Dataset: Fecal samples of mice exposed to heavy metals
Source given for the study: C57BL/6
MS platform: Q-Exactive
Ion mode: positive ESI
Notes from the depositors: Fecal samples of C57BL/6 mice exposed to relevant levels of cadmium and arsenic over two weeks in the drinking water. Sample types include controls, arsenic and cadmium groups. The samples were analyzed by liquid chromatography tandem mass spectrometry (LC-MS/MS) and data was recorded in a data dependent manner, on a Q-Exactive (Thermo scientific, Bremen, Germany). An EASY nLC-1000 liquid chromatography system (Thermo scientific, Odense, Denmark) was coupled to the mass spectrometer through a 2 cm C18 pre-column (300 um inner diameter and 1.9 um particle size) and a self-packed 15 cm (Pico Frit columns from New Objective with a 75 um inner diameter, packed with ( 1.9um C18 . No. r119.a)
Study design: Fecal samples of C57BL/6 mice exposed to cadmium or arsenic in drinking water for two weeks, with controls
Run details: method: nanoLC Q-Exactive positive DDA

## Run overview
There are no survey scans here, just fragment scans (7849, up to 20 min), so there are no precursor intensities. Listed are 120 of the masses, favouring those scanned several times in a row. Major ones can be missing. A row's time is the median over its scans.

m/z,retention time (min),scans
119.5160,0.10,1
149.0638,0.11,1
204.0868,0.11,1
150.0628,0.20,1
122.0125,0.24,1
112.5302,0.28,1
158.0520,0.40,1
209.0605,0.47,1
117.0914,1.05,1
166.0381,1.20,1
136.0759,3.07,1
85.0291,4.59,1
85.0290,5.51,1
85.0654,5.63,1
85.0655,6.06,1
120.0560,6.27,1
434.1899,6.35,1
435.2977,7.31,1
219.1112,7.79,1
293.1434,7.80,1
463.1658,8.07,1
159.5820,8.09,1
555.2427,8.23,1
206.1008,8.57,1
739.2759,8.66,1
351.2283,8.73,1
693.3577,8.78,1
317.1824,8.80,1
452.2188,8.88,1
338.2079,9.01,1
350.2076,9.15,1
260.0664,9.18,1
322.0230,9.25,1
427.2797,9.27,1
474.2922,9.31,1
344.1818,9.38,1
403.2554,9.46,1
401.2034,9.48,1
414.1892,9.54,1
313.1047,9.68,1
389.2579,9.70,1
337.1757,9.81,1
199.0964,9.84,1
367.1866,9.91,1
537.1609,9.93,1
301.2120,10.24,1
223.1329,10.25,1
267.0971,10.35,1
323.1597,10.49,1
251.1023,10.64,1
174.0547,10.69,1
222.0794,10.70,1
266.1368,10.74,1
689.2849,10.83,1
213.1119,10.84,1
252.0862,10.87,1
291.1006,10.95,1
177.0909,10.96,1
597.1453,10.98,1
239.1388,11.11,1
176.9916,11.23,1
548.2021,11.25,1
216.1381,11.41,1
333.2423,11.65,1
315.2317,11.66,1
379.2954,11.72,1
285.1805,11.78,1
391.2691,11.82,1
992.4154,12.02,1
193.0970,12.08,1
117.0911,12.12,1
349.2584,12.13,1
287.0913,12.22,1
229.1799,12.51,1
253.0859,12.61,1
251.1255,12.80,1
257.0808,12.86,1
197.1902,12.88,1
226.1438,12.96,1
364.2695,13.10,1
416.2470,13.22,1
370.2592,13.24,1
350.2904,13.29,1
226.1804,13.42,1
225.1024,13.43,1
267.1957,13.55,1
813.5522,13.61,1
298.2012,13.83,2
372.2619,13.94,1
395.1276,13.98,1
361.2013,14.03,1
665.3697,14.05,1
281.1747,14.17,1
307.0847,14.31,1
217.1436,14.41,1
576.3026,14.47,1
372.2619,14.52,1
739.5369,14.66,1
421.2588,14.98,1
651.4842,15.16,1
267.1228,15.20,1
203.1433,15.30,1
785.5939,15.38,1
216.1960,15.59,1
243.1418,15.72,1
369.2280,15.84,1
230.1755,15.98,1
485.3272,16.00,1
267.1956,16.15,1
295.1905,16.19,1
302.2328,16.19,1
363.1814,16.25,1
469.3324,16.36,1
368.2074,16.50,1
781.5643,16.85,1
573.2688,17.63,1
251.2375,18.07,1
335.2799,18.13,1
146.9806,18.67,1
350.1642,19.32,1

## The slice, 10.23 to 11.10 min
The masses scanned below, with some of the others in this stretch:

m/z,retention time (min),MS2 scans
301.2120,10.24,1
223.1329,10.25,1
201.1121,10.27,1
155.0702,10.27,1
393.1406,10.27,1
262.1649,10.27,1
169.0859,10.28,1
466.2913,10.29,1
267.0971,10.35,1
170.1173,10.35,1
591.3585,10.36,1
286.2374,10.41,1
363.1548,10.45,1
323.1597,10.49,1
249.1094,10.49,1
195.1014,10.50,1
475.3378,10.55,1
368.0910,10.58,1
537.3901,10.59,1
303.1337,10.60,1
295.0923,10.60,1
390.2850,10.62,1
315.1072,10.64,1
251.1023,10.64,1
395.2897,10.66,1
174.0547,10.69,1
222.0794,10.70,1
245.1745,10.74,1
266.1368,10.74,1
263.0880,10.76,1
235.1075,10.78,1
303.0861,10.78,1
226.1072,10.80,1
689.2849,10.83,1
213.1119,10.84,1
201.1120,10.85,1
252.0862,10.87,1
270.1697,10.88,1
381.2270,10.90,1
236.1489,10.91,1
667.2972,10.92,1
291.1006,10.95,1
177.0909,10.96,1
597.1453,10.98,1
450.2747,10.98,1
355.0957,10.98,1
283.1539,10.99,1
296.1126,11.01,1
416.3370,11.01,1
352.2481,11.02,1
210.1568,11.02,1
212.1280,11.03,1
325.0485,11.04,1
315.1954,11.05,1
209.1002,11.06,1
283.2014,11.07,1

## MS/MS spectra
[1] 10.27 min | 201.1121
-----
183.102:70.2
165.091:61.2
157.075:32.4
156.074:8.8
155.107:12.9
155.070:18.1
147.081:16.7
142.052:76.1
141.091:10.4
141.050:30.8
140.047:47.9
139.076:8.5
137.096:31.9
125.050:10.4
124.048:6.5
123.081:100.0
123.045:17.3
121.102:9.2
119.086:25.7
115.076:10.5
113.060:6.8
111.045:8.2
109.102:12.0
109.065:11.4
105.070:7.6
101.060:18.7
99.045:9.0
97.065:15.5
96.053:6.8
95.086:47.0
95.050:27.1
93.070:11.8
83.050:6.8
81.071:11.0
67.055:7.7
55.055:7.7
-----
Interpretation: Composition C10H17O4+; not identified further.
Annotated peaks:
- 183.102 C10H15O3+ (H2O lost)
- 165.091 C10H13O2+ (2 H2O lost)
- 155.107 C9H15O2+ (CH2O2 lost)
- 155.070 C8H11O3+ (C2H6O lost)
- 147.081 C10H11O+ (3 H2O lost)
- 141.091 C8H13O2+ (C2H4O2 lost)
- 140.047 C7H8O3+•
- 139.076 C8H11O2+ (C2H6O2 lost)
- 137.096 C9H13O+ (CH2O2 + H2O lost)
- 123.081 C8H11O+ (C2H6O3 lost)
- 123.045 C7H7O2+
- 121.102 C9H13+ (CH4O4 lost)
- 119.086 C9H11+
- 115.076 C6H11O2+ (C4H6O2 lost)
- 113.060 C6H9O2+ (C4H8O2 lost)
- 111.045 C6H7O2+ (C4H10O2 lost)
- 109.102 C8H13+ (C2H4O4 lost)
- 109.065 C7H9O+ (C3H8O3 lost)
- 105.070 C8H9+
- 101.060 C5H9O2+
- 99.045 C5H7O2+
- 97.065 C6H9O+
- 95.086 C7H11+
- 95.050 C6H7O+
- 93.070 C7H9+
- 83.050 C5H7O+
- 81.071 C6H9+
- 67.055 C5H7+
- 55.055 C4H7+

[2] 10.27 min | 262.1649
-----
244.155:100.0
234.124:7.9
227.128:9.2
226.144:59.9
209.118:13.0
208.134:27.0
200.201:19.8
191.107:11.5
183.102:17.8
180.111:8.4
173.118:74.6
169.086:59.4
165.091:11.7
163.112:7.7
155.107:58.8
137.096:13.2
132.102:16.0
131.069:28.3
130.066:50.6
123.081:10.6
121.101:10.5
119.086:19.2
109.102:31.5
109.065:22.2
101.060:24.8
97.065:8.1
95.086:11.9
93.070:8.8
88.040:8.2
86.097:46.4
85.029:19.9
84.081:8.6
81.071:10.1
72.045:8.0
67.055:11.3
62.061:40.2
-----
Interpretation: Ion formula probably C12H24NO5+.
Annotated peaks:
- 244.155 C12H22NO4+ (H2O lost)
- 227.128 C12H19O4+ (H2O + NH3 lost)
- 226.144 C12H20NO3+ (2 H2O lost)
- 209.118 C12H17O3+ (2 H2O + NH3 lost)
- 208.134 C12H18NO2+ (3 H2O lost)
- 191.107 C12H15O2+
- 183.102 C10H15O3+
- 173.118 C9H17O3+ (C3H7NO2 lost)
- 169.086 C9H13O3+
- 165.091 C10H13O2+
- 163.112 C11H15O+
- 155.107 C9H15O2+
- 137.096 C9H13O+
- 132.102 C6H14NO2+
- 130.066 C9H8N+
- 123.081 C8H11O+
- 121.101 C9H13+
- 119.086 C9H11+
- 109.102 C8H13+
- 109.065 C7H9O+
- 101.060 C5H9O2+
- 97.065 C6H9O+
- 95.086 C7H11+
- 93.070 C7H9+
- 88.040 C3H6NO2+
- 86.097 C5H12N+
- 85.029 C4H5O2+
- 84.081 C5H10N+
- 81.071 C6H9+
- 72.045 C3H6NO+
- 67.055 C5H7+
- 62.061 C2H8NO+

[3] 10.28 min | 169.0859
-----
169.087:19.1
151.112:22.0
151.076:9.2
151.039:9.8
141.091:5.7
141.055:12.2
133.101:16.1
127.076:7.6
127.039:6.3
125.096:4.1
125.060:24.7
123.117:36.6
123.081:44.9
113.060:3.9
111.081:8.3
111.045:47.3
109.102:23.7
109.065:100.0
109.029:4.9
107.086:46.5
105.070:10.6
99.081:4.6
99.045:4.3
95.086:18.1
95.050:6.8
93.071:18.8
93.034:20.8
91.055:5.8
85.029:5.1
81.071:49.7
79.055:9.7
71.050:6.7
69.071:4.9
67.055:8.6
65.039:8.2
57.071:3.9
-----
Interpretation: Composition C9H13O3+; not identified further.
Annotated peaks:
- 169.087 precursor
- 151.076 C9H11O2+ (H2O lost)
- 141.091 C8H13O2+ (CO lost)
- 141.055 C7H9O3+ (C2H4 lost)
- 127.076 C7H11O2+ (C2H2O lost)
- 127.039 C6H7O3+ (C3H6 lost)
- 125.096 C8H13O+ (CO2 lost)
- 125.060 C7H9O2+ (C2H4O lost)
- 123.081 C8H11O+ (CH2O2 lost)
- 111.081 C7H11O+ (C2H2O2 lost)
- 111.045 C6H7O2+ (C3H6O lost)
- 109.065 C7H9O+ (C2H4O2 lost)
- 109.029 C6H5O2+ (C3H8O lost)
- 107.086 C8H11+ (CH2O3 lost)
- 105.070 C8H9+ (CH2O2 + H2O lost)
- 99.081 C6H11O+ (C3H2O2 lost)
- 99.045 C5H7O2+ (C4H6O lost)
- 95.086 C7H11+ (C2H2O3 lost)
- 95.050 C6H7O+ (C3H6O2 lost)
- 93.071 C7H9+ (C2H4O3 lost)
- 93.034 C6H5O+ (C3H8O2 lost)
- 91.055 C7H7+ (C2H6O3 lost)
- 85.029 C4H5O2+ (C5H8O lost)
- 81.071 C6H9+ (C3H4O3 lost)
- 79.055 C6H7+ (C3H6O3 lost)
- 71.050 C4H7O+ (C5H6O2 lost)
- 69.071 C5H9+
- 67.055 C5H7+
- 65.039 C5H5+

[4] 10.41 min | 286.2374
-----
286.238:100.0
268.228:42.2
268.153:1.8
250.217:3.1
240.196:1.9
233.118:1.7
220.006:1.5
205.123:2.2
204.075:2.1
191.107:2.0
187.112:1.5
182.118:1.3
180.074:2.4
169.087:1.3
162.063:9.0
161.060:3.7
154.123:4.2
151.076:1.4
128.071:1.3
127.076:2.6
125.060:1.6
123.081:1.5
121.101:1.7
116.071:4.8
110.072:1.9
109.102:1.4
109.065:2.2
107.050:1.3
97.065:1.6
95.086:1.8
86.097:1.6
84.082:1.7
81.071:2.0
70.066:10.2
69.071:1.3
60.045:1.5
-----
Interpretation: Ion C16H32NO3+, likely [M+H]+ of C16H31NO3; structure open.
Annotated peaks:
- 286.238 precursor
- 268.228 C16H30NO2+ (H2O lost)
- 250.217 C16H28NO+ (2 H2O lost)
- 240.196 C14H26NO2+ (C2H6O lost)
- 154.123 C9H16NO+
- 127.076 C7H11O2+
- 121.101 C9H13+
- 116.071 C5H10NO2+
- 109.065 C7H9O+
- 95.086 C7H11+
- 81.071 C6H9+
- 70.066 C4H8N+

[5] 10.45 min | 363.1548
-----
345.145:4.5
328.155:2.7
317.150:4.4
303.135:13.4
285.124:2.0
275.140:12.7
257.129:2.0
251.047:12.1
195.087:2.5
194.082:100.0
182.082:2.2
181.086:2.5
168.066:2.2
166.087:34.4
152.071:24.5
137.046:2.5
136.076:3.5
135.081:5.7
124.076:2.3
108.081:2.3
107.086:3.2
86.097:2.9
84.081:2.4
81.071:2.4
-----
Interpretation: Ion formula probably C18H23N2O6+.
Annotated peaks:
- 345.145 C18H21N2O5+ (H2O lost)
- 317.150 C17H21N2O4+ (CH2O2 lost)
- 303.135 C16H19N2O4+ (C2H4O2 lost)
- 275.140 C15H19N2O3+ (C3H4O3 lost)
- 194.082 C10H12NO3+
- 166.087 C9H12NO2+
- 152.071 C8H10NO2+
- 135.081 C9H11O+

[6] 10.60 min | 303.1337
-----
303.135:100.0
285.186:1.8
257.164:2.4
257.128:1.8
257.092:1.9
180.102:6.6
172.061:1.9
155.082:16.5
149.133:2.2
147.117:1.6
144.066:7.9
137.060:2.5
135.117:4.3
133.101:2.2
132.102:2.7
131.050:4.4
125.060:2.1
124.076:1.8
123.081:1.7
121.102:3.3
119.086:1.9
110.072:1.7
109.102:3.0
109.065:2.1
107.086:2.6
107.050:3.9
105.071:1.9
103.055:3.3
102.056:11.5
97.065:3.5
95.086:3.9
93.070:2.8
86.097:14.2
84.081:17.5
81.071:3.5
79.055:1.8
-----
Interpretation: Ion formula probably C16H19N2O4+.
Annotated peaks:
- 303.135 precursor
- 257.128 C15H17N2O2+ (CH2O2 lost)
- 257.092 C14H13N2O3+ (C2H6O lost)
- 180.102 C10H14NO2+
- 172.061 C7H10NO4+
- 155.082 C7H11N2O2+
- 147.117 C11H15+
- 144.066 C6H10NO3+
- 137.060 C8H9O2+
- 135.117 C10H15+
- 133.101 C10H13+
- 132.102 C6H14NO2+
- 131.050 C9H7O+
- 125.060 C7H9O2+
- 124.076 C7H10NO+
- 123.081 C8H11O+
- 121.102 C9H13+
- 119.086 C9H11+
- 109.102 C8H13+
- 109.065 C7H9O+
- 107.086 C8H11+
- 107.050 C7H7O+
- 105.071 C8H9+
- 103.055 C8H7+
- 102.056 C4H8NO2+
- 97.065 C6H9O+
- 95.086 C7H11+
- 93.070 C7H9+
- 86.097 C5H12N+
- 84.081 C5H10N+
- 81.071 C6H9+
- 79.055 C6H7+

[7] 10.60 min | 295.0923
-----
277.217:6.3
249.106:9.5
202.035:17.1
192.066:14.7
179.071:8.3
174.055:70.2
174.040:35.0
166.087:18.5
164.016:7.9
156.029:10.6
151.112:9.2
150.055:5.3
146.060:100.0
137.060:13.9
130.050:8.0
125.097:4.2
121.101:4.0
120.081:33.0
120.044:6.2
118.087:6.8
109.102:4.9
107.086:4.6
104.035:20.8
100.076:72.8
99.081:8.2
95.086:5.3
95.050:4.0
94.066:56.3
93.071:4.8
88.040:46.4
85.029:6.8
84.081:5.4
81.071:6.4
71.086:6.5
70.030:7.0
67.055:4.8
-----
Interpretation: Ion C13H15N2O6+, likely [M+H]+ of C13H14N2O6; structure open.
Annotated peaks:
- 202.035 C7H8NO6+ (C6H7N lost)
- 192.066 C10H10NO3+
- 179.071 C10H11O3+
- 174.055 C10H8NO2+
- 174.040 C6H8NO5+
- 166.087 C9H12NO2+
- 156.029 C6H6NO4+
- 151.112 C10H15O+
- 150.055 C8H8NO2+
- 146.060 C9H8NO+
- 137.060 C8H9O2+
- 130.050 C5H8NO3+
- 121.101 C9H13+
- 120.081 C8H10N+
- 120.044 C7H6NO+
- 107.086 C8H11+
- 104.035 C3H6NO3+
- 100.076 C5H10NO+
- 99.081 C6H11O+
- 95.086 C7H11+
- 95.050 C6H7O+
- 94.066 C6H8N+
- 93.071 C7H9+
- 88.040 C3H6NO2+
- 85.029 C4H5O2+
- 84.081 C5H10N+
- 81.071 C6H9+
- 71.086 C5H11+
- 70.030 C3H4NO+
- 67.055 C5H7+

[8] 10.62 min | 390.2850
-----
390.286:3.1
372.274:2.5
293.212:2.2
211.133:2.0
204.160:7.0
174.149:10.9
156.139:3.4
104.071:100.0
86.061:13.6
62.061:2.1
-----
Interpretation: Level 4: C20H39NO6 | [M+H]+.
Annotated peaks:
- 390.286 precursor
- 204.160 C10H22NO3+
- 174.149 C9H20NO2+
- 104.071 C4H10NO2+
- 86.061 C4H8NO+

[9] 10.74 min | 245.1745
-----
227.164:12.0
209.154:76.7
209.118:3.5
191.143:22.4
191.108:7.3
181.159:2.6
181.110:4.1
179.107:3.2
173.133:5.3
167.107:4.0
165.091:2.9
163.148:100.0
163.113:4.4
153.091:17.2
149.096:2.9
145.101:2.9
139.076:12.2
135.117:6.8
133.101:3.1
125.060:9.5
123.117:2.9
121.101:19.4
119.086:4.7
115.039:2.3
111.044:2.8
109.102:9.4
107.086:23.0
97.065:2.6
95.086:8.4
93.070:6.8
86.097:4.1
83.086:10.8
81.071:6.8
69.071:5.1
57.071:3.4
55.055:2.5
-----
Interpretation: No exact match. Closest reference: 3-hydroxylauric acid, CCCCCCCCCC(O)CC(=O)O ([M+H]+ 217.1798), shifted by +27.9949 (+CO). So [M+H]+ of C13H24O4. Treat the relationship as a lead only.
Annotated peaks:
- 227.164 C13H23O3+ (H2O lost)
- 209.154 C13H21O2+ (2 H2O lost)
- 191.143 C13H19O+ (3 H2O lost)
- 181.159 C12H21O+ (CH2O2 + H2O lost)
- 167.107 C10H15O2+
- 163.148 C12H19+
- 163.113 C11H15O+
- 149.096 C10H13O+
- 135.117 C10H15+
- 125.060 C7H9O2+
- 123.117 C9H15+
- 121.101 C9H13+
- 115.039 C5H7O3+
- 111.044 C6H7O2+
- 109.102 C8H13+
- 107.086 C8H11+
- 97.065 C6H9O+
- 95.086 C7H11+
- 93.070 C7H9+
- 83.086 C6H11+
- 81.071 C6H9+

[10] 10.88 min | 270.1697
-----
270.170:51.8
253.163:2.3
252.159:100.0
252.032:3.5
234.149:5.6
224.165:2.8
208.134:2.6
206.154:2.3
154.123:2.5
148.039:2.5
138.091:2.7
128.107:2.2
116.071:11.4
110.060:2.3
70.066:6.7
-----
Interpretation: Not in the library, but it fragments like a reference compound (CCCCCC(O)C=CCN1CCCC1C(=O)O) offset by +13.9793 = +O -H2. Formula C14H23NO4, [M+H]+. Reads as CH2 oxidized to a carbonyl. Treat the relationship as a lead only.
Annotated peaks:
- 270.170 precursor
- 252.159 C14H22NO3+ (H2O lost)
- 224.165 C13H22NO2+ (CH2O2 lost)
- 206.154 C13H20NO+ (CH2O2 + H2O lost)
- 116.071 C5H10NO2+
- 70.066 C4H8N+

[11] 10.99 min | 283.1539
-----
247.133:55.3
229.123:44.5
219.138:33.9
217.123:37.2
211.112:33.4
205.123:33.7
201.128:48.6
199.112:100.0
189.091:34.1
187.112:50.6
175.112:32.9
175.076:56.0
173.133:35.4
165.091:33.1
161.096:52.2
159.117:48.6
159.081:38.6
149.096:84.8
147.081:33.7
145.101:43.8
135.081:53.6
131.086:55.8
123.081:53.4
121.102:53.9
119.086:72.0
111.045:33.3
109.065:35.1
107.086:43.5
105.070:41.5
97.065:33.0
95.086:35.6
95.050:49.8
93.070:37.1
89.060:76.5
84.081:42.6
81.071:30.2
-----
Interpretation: Losses from the precursor: 2 H2O to 247.133, 3 H2O to 229.123, CH2O2 + H2O to 219.138, C6H10O5 to 121.102. Small ions: 173.133 C13H17+, 159.117 C12H15+, 145.101 C11H13+, 131.086 C10H11+, 121.102 C9H13+, 119.086 C9H11+, 111.045 C6H7O2+, 109.065 C7H9O+, 107.086 C8H11+, 105.070 C8H9+, 97.065 C6H9O+, 95.086 C7H11+, 95.050 C6H7O+, 93.070 C7H9+, 89.060 C4H9O2+, 84.081 C5H10N+, 81.071 C6H9+. Commonly read as 89.060 (polyethylene glycol unit), 84.081 (lysine or pipecolate immonium), though other structures fit.

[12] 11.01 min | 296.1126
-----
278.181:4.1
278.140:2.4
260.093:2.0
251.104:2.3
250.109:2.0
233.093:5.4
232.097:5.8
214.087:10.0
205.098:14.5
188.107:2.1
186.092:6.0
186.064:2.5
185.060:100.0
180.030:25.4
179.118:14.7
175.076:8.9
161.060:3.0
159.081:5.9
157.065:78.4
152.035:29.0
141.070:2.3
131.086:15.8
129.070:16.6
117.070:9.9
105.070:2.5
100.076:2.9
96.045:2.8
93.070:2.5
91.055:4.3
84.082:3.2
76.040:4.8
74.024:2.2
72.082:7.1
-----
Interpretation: Ion C14H18NO6+, likely [M+H]+ of C14H17NO6; structure open. Class: Carboxylic acids and derivatives. This scan alone may not settle the call.
Annotated peaks:
- 232.097 C13H14NO3+ (CH2O2 + H2O lost)
- 214.087 C13H12NO2+
- 186.092 C12H12NO+
- 185.060 C12H9O2+
- 180.030 C8H6NO4+
- 175.076 C11H11O2+
- 159.081 C11H11O+
- 157.065 C11H9O+
- 152.035 C7H6NO3+
- 131.086 C10H11+
- 129.070 C10H9+
- 117.070 C9H9+
- 91.055 C7H7+
- 76.040 C2H6NO2+
- 72.082 C4H10N+

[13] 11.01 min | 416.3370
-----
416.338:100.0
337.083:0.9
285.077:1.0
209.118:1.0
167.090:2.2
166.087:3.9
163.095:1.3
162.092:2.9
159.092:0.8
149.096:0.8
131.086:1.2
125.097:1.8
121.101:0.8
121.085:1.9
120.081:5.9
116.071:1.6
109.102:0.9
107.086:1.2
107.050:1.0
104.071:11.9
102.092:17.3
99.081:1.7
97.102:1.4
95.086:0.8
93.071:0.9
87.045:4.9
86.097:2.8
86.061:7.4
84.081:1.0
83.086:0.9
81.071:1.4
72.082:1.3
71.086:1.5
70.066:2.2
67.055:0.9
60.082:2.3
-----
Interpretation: Tentative formulas, best first: C23H46NO5+, score 0.85. Assuming C23H46NO5+: peaks explained: 209.118 C12H17O3+, 166.087 C9H12NO2+, 162.092 C10H12NO+, 149.096 C10H13O+, 131.086 C10H11+, 125.097 C8H13O+, 121.101 C9H13+, 120.081 C8H10N+, 116.071 C5H10NO2+, 109.102 C8H13+, 107.086 C8H11+, 107.050 C7H7O+, 104.071 C4H10NO2+, 102.092 C5H12NO+, 99.081 C6H11O+, 97.102 C7H13+, 95.086 C7H11+, 93.071 C7H9+, 87.045 C4H7O2+, 86.097 C5H12N+, 86.061 C4H8NO+, 84.081 C5H10N+, 83.086 C6H11+, 81.071 C6H9+, 72.082 C4H10N+, 71.086 C5H11+, 70.066 C4H8N+, 67.055 C5H7+, 60.082 C3H10N+.

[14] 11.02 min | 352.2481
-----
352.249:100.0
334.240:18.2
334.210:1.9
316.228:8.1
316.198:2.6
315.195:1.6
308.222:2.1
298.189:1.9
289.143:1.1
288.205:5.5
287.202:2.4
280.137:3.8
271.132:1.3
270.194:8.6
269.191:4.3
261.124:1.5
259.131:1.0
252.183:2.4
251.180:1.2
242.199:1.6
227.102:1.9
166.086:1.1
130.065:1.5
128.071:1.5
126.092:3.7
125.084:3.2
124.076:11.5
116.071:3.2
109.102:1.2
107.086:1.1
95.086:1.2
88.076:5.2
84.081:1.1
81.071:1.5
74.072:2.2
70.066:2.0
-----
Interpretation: Ion C20H34NO4+, likely [M+H]+ of C20H33NO4; structure open.
Annotated peaks:
- 352.249 precursor
- 334.240 C20H32NO3+ (H2O lost)
- 316.228 C20H30NO2+ (2 H2O lost)
- 308.222 C18H30NO3+ (C2H4O lost)
- 287.202 C19H27O2+
- 269.191 C19H25O+
- 251.180 C19H23+
- 130.065 C9H8N+
- 128.071 C6H10NO2+
- 126.092 C7H12NO+
- 124.076 C7H10NO+
- 116.071 C5H10NO2+
- 109.102 C8H13+
- 107.086 C8H11+
- 95.086 C7H11+
- 88.076 C4H10NO+
- 84.081 C5H10N+
- 81.071 C6H9+
- 70.066 C4H8N+

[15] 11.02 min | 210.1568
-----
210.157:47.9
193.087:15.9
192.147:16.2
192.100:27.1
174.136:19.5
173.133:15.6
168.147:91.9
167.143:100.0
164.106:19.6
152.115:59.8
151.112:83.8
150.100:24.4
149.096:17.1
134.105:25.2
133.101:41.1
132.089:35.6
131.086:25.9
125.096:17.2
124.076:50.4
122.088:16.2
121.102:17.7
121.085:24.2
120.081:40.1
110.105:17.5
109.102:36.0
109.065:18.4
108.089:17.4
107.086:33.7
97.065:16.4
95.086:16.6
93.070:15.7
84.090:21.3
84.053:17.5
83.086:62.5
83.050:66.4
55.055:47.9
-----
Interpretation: Losses from the precursor: H2O to 192.147, 2 H2O to 174.136, C2H2O to 168.147. Small ions: 83.086 C6H11+, 55.055 C4H7+.

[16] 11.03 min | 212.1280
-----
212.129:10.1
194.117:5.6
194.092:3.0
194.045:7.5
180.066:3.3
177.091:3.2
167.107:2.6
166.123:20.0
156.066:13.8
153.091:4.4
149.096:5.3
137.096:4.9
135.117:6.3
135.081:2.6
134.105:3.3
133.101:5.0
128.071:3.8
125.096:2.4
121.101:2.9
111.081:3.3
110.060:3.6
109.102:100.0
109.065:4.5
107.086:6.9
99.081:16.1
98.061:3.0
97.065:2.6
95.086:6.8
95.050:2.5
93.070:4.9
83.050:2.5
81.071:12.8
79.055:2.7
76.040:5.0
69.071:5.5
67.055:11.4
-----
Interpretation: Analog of FA 9:2; mass difference +57.0215, +C2H3NO. Likely C11H17NO3, observed as [M+H]+. Treat the relationship as a lead only.
Annotated peaks:
- 212.129 precursor
- 166.123 C10H16NO+ (CH2O2 lost)
- 156.066 C7H10NO3+ (C4H8 lost)
- 137.096 C9H13O+ (C2H5NO2 lost)
- 128.071 C6H10NO2+ (C5H8O lost)
- 111.081 C7H11O+
- 109.102 C8H13+
- 109.065 C7H9O+
- 107.086 C8H11+
- 99.081 C6H11O+
- 97.065 C6H9O+
- 95.086 C7H11+
- 95.050 C6H7O+
- 93.070 C7H9+
- 81.071 C6H9+
- 79.055 C6H7+
- 69.071 C5H9+
- 67.055 C5H7+

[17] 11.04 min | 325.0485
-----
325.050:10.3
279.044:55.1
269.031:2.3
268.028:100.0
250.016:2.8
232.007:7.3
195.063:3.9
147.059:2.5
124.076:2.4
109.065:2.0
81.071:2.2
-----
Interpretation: Tentative formulas, best first: C13H13N2O6S+, score 0.70. Top candidate: [M+H]+ of C13H12N2O6S. Assuming C13H13N2O6S+: assigned ions: 279.044 C12H11N2O4S+, 268.028 C11H10NO5S+, 232.007 C11H6NO3S+. Losses from the precursor: CH2O2 to 279.044.

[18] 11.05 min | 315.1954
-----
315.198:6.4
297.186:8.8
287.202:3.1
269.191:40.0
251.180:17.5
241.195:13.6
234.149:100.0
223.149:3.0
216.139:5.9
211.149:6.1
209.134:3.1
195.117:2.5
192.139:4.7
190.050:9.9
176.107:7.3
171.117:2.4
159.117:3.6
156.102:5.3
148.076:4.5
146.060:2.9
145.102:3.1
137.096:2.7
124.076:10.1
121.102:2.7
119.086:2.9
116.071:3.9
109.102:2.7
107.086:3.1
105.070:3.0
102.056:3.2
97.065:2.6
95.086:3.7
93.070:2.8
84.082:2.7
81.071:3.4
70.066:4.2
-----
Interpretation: Composition C20H27O3+; not identified further. Another ion of the same compound would help confirm this. Some main peaks are unassigned, so the spectrum may be mixed.

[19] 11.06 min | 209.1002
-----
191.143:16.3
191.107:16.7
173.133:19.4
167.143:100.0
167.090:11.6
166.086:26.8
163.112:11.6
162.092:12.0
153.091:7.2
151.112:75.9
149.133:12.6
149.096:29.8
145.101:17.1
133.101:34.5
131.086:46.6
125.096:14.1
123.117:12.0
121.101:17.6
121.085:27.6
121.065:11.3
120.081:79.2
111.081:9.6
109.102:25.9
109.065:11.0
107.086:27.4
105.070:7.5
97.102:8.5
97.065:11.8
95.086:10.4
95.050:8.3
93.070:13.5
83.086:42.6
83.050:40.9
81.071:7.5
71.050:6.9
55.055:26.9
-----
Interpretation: Ion formula probably C11H14NO3+. What was isolated is the M+1 isotope of that ion.

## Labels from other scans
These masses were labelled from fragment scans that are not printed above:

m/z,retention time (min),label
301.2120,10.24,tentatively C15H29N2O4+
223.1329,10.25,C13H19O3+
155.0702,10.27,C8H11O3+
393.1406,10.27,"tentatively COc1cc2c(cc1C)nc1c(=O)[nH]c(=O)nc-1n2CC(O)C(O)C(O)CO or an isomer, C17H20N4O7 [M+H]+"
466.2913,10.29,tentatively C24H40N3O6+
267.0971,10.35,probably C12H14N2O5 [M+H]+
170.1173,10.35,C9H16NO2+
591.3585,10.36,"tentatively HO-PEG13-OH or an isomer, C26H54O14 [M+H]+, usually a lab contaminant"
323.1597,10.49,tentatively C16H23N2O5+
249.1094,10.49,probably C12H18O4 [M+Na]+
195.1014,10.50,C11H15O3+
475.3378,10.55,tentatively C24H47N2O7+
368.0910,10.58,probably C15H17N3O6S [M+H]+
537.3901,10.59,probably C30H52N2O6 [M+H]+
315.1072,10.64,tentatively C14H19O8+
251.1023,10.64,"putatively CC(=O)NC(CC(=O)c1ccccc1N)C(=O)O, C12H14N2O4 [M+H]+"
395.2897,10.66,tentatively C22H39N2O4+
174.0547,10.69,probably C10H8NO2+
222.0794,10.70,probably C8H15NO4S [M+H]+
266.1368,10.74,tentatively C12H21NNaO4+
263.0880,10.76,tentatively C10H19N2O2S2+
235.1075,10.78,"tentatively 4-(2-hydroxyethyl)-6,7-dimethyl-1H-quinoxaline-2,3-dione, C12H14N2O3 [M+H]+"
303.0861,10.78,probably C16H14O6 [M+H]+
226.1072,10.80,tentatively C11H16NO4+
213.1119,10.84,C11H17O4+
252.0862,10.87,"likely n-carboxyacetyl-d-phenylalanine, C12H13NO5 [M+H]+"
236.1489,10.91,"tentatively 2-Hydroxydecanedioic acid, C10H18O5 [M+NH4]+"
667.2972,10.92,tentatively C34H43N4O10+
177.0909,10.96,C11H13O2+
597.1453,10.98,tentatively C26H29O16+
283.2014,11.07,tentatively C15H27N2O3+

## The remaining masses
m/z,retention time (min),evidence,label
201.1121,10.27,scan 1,C10H17O4+
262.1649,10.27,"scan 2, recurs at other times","tentatively C12H24NO5+ (perhaps background, or a peak's tail)"
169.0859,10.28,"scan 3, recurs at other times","C9H13O3+ (perhaps background, or a peak's tail)"
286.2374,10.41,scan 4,probably C16H31NO3 [M+H]+
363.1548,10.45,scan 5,tentatively C18H23N2O6+
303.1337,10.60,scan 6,tentatively C16H19N2O4+
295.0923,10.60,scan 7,probably C13H14N2O6 [M+H]+
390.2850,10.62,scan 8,probably C20H39NO6 [M+H]+
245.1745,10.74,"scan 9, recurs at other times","probably C13H24O4 [M+H]+ (perhaps background, or a peak's tail)"
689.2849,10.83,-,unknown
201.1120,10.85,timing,probably [M+H-H2O]+ of the molecule that gives 236.1489 (tentatively 2-Hydroxydecanedioic acid)
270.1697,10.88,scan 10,probably C14H23NO4 [M+H]+
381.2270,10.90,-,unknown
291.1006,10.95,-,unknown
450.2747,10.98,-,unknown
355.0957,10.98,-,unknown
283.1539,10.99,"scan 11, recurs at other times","unknown (perhaps background, or a peak's tail)"
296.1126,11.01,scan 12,probably C14H17NO6 [M+H]+
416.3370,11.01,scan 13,unknown
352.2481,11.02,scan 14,probably C20H33NO4 [M+H]+
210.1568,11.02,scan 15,unknown
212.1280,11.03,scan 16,probably C11H17NO3 [M+H]+
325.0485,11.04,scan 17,unknown
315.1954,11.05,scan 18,probably C20H27O3+ (the spectrum may be mixed)
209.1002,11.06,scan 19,perhaps an isotope peak of C11H14NO3+

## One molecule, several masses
- At 10.91 min, 2 masses probably come from one molecule, tentatively 2-Hydroxydecanedioic acid (C10H18O5): 236.1489 [M+NH4]+ and 201.1120 [M+H-H2O]+.